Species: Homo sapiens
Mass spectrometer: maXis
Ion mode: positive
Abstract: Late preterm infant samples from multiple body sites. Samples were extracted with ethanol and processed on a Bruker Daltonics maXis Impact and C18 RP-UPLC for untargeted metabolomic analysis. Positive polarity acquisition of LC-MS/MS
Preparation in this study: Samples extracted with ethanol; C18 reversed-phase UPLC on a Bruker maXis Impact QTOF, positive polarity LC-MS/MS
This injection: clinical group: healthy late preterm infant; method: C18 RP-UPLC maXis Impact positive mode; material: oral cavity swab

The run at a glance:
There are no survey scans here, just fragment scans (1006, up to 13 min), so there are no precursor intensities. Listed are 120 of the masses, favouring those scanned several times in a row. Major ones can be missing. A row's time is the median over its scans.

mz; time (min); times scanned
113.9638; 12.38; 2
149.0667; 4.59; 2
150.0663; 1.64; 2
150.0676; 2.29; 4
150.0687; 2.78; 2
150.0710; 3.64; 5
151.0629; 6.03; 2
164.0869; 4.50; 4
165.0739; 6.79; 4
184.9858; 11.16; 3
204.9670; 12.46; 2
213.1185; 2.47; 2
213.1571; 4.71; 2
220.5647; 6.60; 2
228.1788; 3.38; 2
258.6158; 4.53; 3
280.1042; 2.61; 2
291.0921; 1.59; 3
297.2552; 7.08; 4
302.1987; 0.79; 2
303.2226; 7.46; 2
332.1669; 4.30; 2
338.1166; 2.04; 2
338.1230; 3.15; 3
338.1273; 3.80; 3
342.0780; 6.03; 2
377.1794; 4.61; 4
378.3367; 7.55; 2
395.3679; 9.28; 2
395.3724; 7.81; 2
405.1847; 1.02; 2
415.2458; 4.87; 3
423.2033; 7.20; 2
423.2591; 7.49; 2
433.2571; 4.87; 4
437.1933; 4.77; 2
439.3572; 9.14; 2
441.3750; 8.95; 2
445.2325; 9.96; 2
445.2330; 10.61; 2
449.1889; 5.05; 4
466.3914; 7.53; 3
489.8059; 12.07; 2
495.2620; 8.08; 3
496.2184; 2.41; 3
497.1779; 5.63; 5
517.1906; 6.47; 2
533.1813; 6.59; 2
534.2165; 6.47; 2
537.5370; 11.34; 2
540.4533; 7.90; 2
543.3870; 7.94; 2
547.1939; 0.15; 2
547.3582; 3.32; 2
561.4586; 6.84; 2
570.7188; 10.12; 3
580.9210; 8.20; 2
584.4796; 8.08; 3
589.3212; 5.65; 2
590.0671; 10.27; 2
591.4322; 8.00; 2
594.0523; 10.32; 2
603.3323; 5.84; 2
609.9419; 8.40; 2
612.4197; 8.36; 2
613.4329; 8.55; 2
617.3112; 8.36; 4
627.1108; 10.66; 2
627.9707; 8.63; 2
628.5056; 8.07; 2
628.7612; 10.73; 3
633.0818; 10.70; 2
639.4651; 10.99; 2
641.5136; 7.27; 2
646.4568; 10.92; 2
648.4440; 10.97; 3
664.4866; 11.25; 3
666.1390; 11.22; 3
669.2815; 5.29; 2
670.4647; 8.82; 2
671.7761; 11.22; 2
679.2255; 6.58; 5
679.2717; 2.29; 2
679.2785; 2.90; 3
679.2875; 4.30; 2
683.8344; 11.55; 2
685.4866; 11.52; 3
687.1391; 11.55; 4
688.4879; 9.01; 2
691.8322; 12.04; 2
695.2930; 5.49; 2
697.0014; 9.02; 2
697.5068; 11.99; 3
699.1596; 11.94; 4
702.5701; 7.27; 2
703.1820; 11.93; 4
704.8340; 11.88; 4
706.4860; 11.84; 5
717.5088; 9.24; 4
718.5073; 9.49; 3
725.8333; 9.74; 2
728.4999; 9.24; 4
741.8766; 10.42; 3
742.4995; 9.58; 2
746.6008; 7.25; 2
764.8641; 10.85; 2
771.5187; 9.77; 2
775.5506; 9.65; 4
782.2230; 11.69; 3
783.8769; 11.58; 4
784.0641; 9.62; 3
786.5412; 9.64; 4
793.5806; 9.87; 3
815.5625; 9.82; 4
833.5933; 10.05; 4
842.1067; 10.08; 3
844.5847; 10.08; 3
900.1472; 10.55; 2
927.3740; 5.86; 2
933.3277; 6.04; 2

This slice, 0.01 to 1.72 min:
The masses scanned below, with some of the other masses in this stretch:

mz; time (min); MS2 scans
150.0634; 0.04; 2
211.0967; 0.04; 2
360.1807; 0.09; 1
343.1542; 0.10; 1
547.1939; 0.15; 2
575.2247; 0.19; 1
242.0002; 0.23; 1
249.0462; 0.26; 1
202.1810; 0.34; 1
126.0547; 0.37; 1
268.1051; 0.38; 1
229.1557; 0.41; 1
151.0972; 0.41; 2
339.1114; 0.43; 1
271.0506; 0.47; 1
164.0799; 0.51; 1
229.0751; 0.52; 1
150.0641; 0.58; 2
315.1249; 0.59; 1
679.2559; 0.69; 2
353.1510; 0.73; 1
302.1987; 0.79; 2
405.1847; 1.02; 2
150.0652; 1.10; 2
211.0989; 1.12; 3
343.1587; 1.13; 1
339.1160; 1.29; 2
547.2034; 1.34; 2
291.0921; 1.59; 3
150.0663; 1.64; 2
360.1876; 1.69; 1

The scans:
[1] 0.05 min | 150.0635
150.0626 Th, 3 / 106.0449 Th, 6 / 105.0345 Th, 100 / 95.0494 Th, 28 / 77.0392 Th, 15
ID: Ion formula C9H9O2+; adduct and structure open. What was isolated is the M+1 isotope of that ion.

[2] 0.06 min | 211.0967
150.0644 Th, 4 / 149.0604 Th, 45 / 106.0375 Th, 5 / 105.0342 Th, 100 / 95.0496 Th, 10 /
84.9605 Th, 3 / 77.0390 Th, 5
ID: [M+H]+ of C11H14O4, probably 2-(2-Hydroxyethoxy)ethyl benzoate, O=C(OCCOCCO)c1ccccc1. Likely class: Benzene and substituted derivatives.
Chance of each structure for C11H14O4 [M+H]+: 2-(2-Hydroxyethoxy)ethyl benzoate, O=C(OCCOCCO)c1ccccc1: 75%; other: 25%
Fragment ions: 149.0604 = C9H9O2+ (*CCOC(=O)c1ccccc1); 105.0342 = C7H5O+ benzoyl; 95.0496 = C6H7O+ loss of C5H8O3; 77.0390 = C6H5+ phenyl

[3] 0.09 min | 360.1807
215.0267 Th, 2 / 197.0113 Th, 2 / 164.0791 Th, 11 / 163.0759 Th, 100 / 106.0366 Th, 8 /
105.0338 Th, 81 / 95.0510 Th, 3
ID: Tentatively Di(propylene glycol) dibenzoate, CC(COCC(C)OC(=O)c1ccccc1)OC(=O)c1ccccc1 (C20H22O5, [M+NH4]+). Likely class: Benzene and substituted derivatives.
Chance of each structure for C20H22O5 [M+NH4]+: Di(propylene glycol) dibenzoate, CC(COCC(C)OC(=O)c1ccccc1)OC(=O)c1ccccc1: 63%; 2-(2-benzoyloxypropoxy)propyl benzoate, CC(COC(=O)c1ccccc1)OCC(C)OC(=O)c1ccccc1: 14%; 2-(1-benzoyloxypropan-2-yloxy)propyl benzoate, CC(COC(=O)c1ccccc1)OC(C)COC(=O)c1ccccc1: 6%; 3-(3-benzoyloxypropoxy)propyl benzoate, O=C(OCCCOCCCOC(=O)c1ccccc1)c1ccccc1: 4%; other: 13%
Fragment ions: 163.0759 = C10H11O2+ loss of C10H15NO3; 105.0338 = C7H5O+

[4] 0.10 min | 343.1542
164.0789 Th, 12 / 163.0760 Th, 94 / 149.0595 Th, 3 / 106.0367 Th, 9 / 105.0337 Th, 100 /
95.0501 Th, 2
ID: Comes out with scan 3, and together they fit one molecule, C20H22O5, as [M+NH4]+ there and [M+H]+ here. Tentatively Di(propylene glycol) dibenzoate, CC(COCC(C)OC(=O)c1ccccc1)OC(=O)c1ccccc1 (C20H22O5, [M+H]+). Likely class: Benzene and substituted derivatives.
Chance of each structure for C20H22O5 [M+H]+: Di(propylene glycol) dibenzoate, CC(COCC(C)OC(=O)c1ccccc1)OC(=O)c1ccccc1: 61%; 2-(2-benzoyloxypropoxy)propyl benzoate, CC(COC(=O)c1ccccc1)OCC(C)OC(=O)c1ccccc1: 11%; 3-(3-benzoyloxypropoxy)propyl benzoate, O=C(OCCCOCCCOC(=O)c1ccccc1)c1ccccc1: 10%; 2-(1-benzoyloxypropan-2-yloxy)propyl benzoate, CC(COC(=O)c1ccccc1)OC(C)COC(=O)c1ccccc1: 9%; other: 9%
Fragment ions: 163.0760 = C10H11O2+ loss of C10H12O3; 105.0337 = C7H5O+

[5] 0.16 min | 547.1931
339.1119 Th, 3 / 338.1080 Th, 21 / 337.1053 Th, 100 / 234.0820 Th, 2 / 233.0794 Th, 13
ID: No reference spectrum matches. Formula candidates: C26H31N2O11+, score 0.09.

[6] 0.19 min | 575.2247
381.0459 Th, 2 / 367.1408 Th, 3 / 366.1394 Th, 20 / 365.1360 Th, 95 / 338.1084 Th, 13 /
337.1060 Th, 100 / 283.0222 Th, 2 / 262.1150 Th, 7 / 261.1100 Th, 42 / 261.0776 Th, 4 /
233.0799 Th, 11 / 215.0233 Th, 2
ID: Ion C31H36NaO9+, likely [M+Na]+ of C31H36O9; structure open.

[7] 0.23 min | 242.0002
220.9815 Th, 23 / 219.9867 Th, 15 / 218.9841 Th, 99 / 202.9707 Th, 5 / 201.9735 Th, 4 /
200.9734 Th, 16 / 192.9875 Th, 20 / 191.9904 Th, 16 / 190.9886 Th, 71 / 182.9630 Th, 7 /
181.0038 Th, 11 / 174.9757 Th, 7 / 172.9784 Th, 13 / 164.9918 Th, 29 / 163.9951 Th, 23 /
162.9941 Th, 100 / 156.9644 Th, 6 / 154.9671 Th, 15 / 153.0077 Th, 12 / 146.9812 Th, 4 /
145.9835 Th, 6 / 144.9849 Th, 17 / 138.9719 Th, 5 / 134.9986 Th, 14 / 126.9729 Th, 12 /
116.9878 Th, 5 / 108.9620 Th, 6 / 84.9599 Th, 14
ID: Reads as inorganic or metal-containing ion.

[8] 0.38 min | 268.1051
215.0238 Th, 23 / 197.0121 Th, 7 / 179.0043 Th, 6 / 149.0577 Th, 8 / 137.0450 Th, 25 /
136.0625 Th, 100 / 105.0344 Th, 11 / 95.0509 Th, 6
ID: Tentatively Adenosine, Nc1ncnc2c1ncn2C1OC(CO)C(O)C1O (C10H13N5O4, [M+H]+). Likely class: Purine nucleosides.
Chance of each structure for C10H13N5O4 [M+H]+: Adenosine, Nc1ncnc2c1ncn2C1OC(CO)C(O)C1O: 52%; other: 48%
Fragment ions: 149.0577 = C4H9N2O4+ loss of C6H5N3; 137.0450 = C5H5N4O+ loss of C5H9NO3; 136.0625 = C5H6N5+ loss of C5H8O4; 105.0344 = C7H5O+ loss of C3H9N5O3; 95.0509 = C6H7O+ loss of C4H7N5O3

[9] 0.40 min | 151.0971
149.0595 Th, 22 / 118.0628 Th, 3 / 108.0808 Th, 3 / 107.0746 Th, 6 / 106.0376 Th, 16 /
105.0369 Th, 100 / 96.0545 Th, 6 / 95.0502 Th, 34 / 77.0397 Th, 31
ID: Ion formula C6H15O4+; adduct and structure open. Much of the strong signal is not assigned to this ion.

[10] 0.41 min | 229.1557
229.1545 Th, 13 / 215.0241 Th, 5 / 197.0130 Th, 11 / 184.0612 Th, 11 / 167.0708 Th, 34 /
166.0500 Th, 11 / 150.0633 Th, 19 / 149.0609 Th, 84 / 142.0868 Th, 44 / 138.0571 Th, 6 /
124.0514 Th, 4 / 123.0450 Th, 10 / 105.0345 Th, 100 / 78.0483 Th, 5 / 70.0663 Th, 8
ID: Ion formula C11H21N2O3+; adduct and structure open. A better scan would help confirm this. Much of the strong signal is not assigned to this ion.

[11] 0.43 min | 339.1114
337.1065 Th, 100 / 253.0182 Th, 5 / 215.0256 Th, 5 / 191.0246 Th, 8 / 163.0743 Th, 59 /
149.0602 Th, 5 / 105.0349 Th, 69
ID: [M+Na]+ of C18H18O5, probably Diethylene glycol dibenzoate, O=C(OCCOCCOC(=O)c1ccccc1)c1ccccc1. What was isolated is the M+2 isotope of that ion.

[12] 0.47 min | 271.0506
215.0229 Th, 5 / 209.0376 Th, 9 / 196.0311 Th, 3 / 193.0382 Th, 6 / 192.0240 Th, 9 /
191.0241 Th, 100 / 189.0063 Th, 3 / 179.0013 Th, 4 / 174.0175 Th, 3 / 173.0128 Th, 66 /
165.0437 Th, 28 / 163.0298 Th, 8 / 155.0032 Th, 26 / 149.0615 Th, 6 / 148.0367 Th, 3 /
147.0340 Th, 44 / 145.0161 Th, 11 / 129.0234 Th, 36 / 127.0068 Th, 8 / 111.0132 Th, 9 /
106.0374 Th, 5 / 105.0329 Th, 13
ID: Reads as metal adduct ion.

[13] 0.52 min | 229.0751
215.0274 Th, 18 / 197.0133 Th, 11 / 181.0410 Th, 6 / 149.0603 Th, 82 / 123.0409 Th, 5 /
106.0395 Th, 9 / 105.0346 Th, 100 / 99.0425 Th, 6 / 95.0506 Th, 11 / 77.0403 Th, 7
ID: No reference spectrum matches. Formula candidates: C8H13N4O2S+, score 0.12.

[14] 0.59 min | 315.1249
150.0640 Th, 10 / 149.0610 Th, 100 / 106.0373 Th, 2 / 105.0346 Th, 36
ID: [M+H]+ of C18H18O5; probably Diethylene glycol dibenzoate, O=C(OCCOCCOC(=O)c1ccccc1)c1ccccc1 or a near isomer.
Chance of each structure for C18H18O5 [M+H]+: Diethylene glycol dibenzoate, O=C(OCCOCCOC(=O)c1ccccc1)c1ccccc1: 48%; other: 52%
Fragment ions: 149.0610 = C9H9O2+ loss of C9H10O3; 105.0346 = C7H5O+

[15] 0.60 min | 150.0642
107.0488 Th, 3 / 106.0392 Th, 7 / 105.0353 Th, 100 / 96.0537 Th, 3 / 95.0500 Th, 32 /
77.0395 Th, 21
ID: Ion formula C9H9O2+; adduct and structure open. What was isolated is the M+1 isotope of that ion.

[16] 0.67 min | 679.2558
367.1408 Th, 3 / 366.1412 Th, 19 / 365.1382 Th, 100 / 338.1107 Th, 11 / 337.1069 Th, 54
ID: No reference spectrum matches. Formula candidates: C33H43O15+, score 0.19; C40H39O10+, score 0.11; C28H43N2O17+, score 0.10.

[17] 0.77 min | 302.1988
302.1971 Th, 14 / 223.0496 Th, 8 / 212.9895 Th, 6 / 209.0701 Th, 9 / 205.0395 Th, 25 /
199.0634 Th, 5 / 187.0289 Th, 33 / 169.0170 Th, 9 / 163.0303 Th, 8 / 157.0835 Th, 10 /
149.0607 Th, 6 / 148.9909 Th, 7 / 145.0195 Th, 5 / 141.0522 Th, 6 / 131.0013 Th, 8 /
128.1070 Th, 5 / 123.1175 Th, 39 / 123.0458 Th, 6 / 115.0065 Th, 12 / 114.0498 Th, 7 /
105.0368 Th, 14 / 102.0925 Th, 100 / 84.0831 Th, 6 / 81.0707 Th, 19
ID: Tentatively CC1(C)CC(OC(=O)CCC(=O)O)CC(C)(C)N1CCO (C15H27NO5, [M+H]+). A better scan would help confirm this.
Chance of each structure for C15H27NO5 [M+H]+: CC1(C)CC(OC(=O)CCC(=O)O)CC(C)(C)N1CCO: 57%; CC1(C)CC(O)CC(C)(C)N1CCOC(=O)CCC(=O)O: 4%; CCON1C(C)(C)CC(OC(=O)CCC(=O)O)CC1(C)C: 3%; CC(O)N1C(C)(C)CC(OC(=O)CCC(=O)O)CC1(C)C: 3%; other: 33%
Fragment ions: 302.1971 = C15H28NO5+ precursor; 149.0607 = C9H9O2+; 128.1070 = C7H14NO+ loss of C8H14O4; 123.1175 = C9H15+ loss of C6H13NO5; 123.0458 = C7H7O2+; 102.0925 = C5H12NO+; 81.0707 = C6H9+

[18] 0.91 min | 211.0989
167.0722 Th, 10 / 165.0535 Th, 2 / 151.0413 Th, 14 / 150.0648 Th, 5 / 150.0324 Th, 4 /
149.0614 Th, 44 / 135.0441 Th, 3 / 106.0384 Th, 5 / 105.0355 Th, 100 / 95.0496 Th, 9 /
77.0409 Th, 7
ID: [M+H]+ of C11H14O4, probably 2-(2-Hydroxyethoxy)ethyl benzoate, O=C(OCCOCCO)c1ccccc1. Likely class: Benzene and substituted derivatives.
Chance of each structure for C11H14O4 [M+H]+: 2-(2-Hydroxyethoxy)ethyl benzoate, O=C(OCCOCCO)c1ccccc1: 73%; other: 27%
Fragment ions: 167.0722 = C9H11O3+ loss of C2H4O; 149.0614 = C9H9O2+ (*CCOC(=O)c1ccccc1); 105.0355 = C7H5O+ benzoyl; 95.0496 = C6H7O+ loss of C5H8O3

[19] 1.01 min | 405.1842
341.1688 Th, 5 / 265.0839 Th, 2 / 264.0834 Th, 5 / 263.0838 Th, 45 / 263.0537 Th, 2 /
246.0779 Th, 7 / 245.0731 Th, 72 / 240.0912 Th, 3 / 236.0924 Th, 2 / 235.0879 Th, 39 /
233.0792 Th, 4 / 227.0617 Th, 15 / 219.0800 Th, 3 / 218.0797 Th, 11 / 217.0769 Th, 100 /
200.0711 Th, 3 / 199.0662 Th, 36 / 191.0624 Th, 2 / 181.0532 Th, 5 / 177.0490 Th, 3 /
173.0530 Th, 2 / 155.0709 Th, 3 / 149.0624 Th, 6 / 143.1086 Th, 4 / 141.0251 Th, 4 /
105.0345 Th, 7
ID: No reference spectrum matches. Formula candidates: C21H29N2O4S+, score 0.16.

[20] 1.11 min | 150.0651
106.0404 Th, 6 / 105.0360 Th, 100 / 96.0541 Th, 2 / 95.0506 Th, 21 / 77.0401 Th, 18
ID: Tentative composition C7H8N3O+. A better scan would help confirm this. Much of the strong signal is not assigned to this ion.

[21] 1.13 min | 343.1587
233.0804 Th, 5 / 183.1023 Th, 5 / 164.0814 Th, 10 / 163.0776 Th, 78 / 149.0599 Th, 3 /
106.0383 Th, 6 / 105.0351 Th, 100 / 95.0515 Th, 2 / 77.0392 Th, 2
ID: Tentatively Di(propylene glycol) dibenzoate, CC(COCC(C)OC(=O)c1ccccc1)OC(=O)c1ccccc1 (C20H22O5, [M+H]+). Likely class: Benzene and substituted derivatives.
Chance of each structure for C20H22O5 [M+H]+: Di(propylene glycol) dibenzoate, CC(COCC(C)OC(=O)c1ccccc1)OC(=O)c1ccccc1: 60%; 2-(2-benzoyloxypropoxy)propyl benzoate, CC(COC(=O)c1ccccc1)OCC(C)OC(=O)c1ccccc1: 11%; 3-(3-benzoyloxypropoxy)propyl benzoate, O=C(OCCCOCCCOC(=O)c1ccccc1)c1ccccc1: 10%; 2-(1-benzoyloxypropan-2-yloxy)propyl benzoate, CC(COC(=O)c1ccccc1)OC(C)COC(=O)c1ccccc1: 9%; other: 10%
Fragment ions: 233.0804 = C13H13O4+ loss of C7H10O; 183.1023 = C10H15O3+ loss of C10H8O2; 163.0776 = C10H11O2+ loss of C10H12O3; 105.0351 = C7H5O+

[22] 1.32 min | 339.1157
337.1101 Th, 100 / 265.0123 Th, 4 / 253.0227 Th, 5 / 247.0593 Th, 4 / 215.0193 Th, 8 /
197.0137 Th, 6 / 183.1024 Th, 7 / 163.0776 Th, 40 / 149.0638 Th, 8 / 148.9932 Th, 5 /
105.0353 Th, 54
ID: Tentative composition C18H18NaO5+. What was isolated is the M+2 isotope of that ion.

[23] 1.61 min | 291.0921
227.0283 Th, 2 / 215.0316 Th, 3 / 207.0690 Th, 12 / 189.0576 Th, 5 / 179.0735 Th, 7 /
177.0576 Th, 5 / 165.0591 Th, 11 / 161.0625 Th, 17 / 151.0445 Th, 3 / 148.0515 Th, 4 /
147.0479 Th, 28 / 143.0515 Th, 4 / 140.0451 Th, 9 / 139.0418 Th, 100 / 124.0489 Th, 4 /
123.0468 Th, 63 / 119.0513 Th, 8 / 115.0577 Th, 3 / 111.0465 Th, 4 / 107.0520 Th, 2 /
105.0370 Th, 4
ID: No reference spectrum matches. Formula candidates: C13H15N4O2S+, score 0.43.

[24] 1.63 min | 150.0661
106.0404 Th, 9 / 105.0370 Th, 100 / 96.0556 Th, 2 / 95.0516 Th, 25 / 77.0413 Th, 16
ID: Ion C7H8N3O+, likely [M+H]+ of C7H7N3O; structure open. Much of the strong signal is not assigned to this ion.

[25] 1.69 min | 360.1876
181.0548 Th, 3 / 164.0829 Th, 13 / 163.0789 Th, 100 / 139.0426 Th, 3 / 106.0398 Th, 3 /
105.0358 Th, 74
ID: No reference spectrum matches. Formula candidates: C17H30NO5S+, score 0.09.

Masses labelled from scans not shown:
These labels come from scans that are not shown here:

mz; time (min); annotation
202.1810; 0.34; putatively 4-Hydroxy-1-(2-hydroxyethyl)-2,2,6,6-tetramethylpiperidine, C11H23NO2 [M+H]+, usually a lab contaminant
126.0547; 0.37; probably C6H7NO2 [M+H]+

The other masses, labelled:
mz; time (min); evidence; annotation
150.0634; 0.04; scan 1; perhaps an isotope peak of C9H9O2+
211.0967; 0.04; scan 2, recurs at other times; likely 2-(2-Hydroxyethoxy)ethyl benzoate, C11H14O4 [M+H]+, usually a lab contaminant (perhaps background, or a peak's tail)
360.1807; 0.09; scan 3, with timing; probably [M+NH4]+ of the molecule that gives 343.1542 (tentatively Di(propylene glycol) dibenzoate), usually a lab contaminant
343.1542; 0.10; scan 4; tentatively Di(propylene glycol) dibenzoate, C20H22O5 [M+H]+, usually a lab contaminant
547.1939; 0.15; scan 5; not assigned
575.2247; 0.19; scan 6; probably C31H36O9 [M+Na]+
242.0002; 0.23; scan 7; probably an inorganic or metal-containing ion
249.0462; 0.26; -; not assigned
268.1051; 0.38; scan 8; tentatively Adenosine, C10H13N5O4 [M+H]+
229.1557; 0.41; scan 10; probably C11H21N2O3+ (the spectrum may be mixed)
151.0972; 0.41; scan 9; probably C6H15O4+ (the spectrum may be mixed)
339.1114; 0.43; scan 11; perhaps an isotope peak of C18H18NaO5+
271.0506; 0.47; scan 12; probably a metal adduct ion
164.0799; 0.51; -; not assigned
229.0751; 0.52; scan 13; not assigned
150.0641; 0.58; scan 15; perhaps an isotope peak of C9H9O2+
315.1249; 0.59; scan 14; likely Diethylene glycol dibenzoate or an isomer, C18H18O5 [M+H]+, usually a lab contaminant
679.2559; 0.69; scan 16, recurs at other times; not assigned (perhaps background, or a peak's tail)
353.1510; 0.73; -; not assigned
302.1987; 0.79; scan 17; tentatively CC1(C)CC(OC(=O)CCC(=O)O)CC(C)(C)N1CCO, C15H27NO5 [M+H]+, usually a lab contaminant
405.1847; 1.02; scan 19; not assigned
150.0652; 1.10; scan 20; tentatively C7H8N3O+ (the spectrum may be mixed)
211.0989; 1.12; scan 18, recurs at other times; likely 2-(2-Hydroxyethoxy)ethyl benzoate, C11H14O4 [M+H]+, usually a lab contaminant (perhaps background, or a peak's tail)
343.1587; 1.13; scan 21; tentatively Di(propylene glycol) dibenzoate, C20H22O5 [M+H]+, usually a lab contaminant
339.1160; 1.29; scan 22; perhaps an isotope peak of C18H18NaO5+
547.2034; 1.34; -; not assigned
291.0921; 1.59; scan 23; not assigned
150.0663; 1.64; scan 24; probably C7H7N3O [M+H]+ (the spectrum may be mixed)
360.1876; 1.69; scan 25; not assigned

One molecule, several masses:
- At 0.10 min, 2 masses probably come from one molecule, tentatively Di(propylene glycol) dibenzoate (C20H22O5), usually a lab contaminant: 343.1542 [M+H]+ and 360.1807 [M+NH4]+.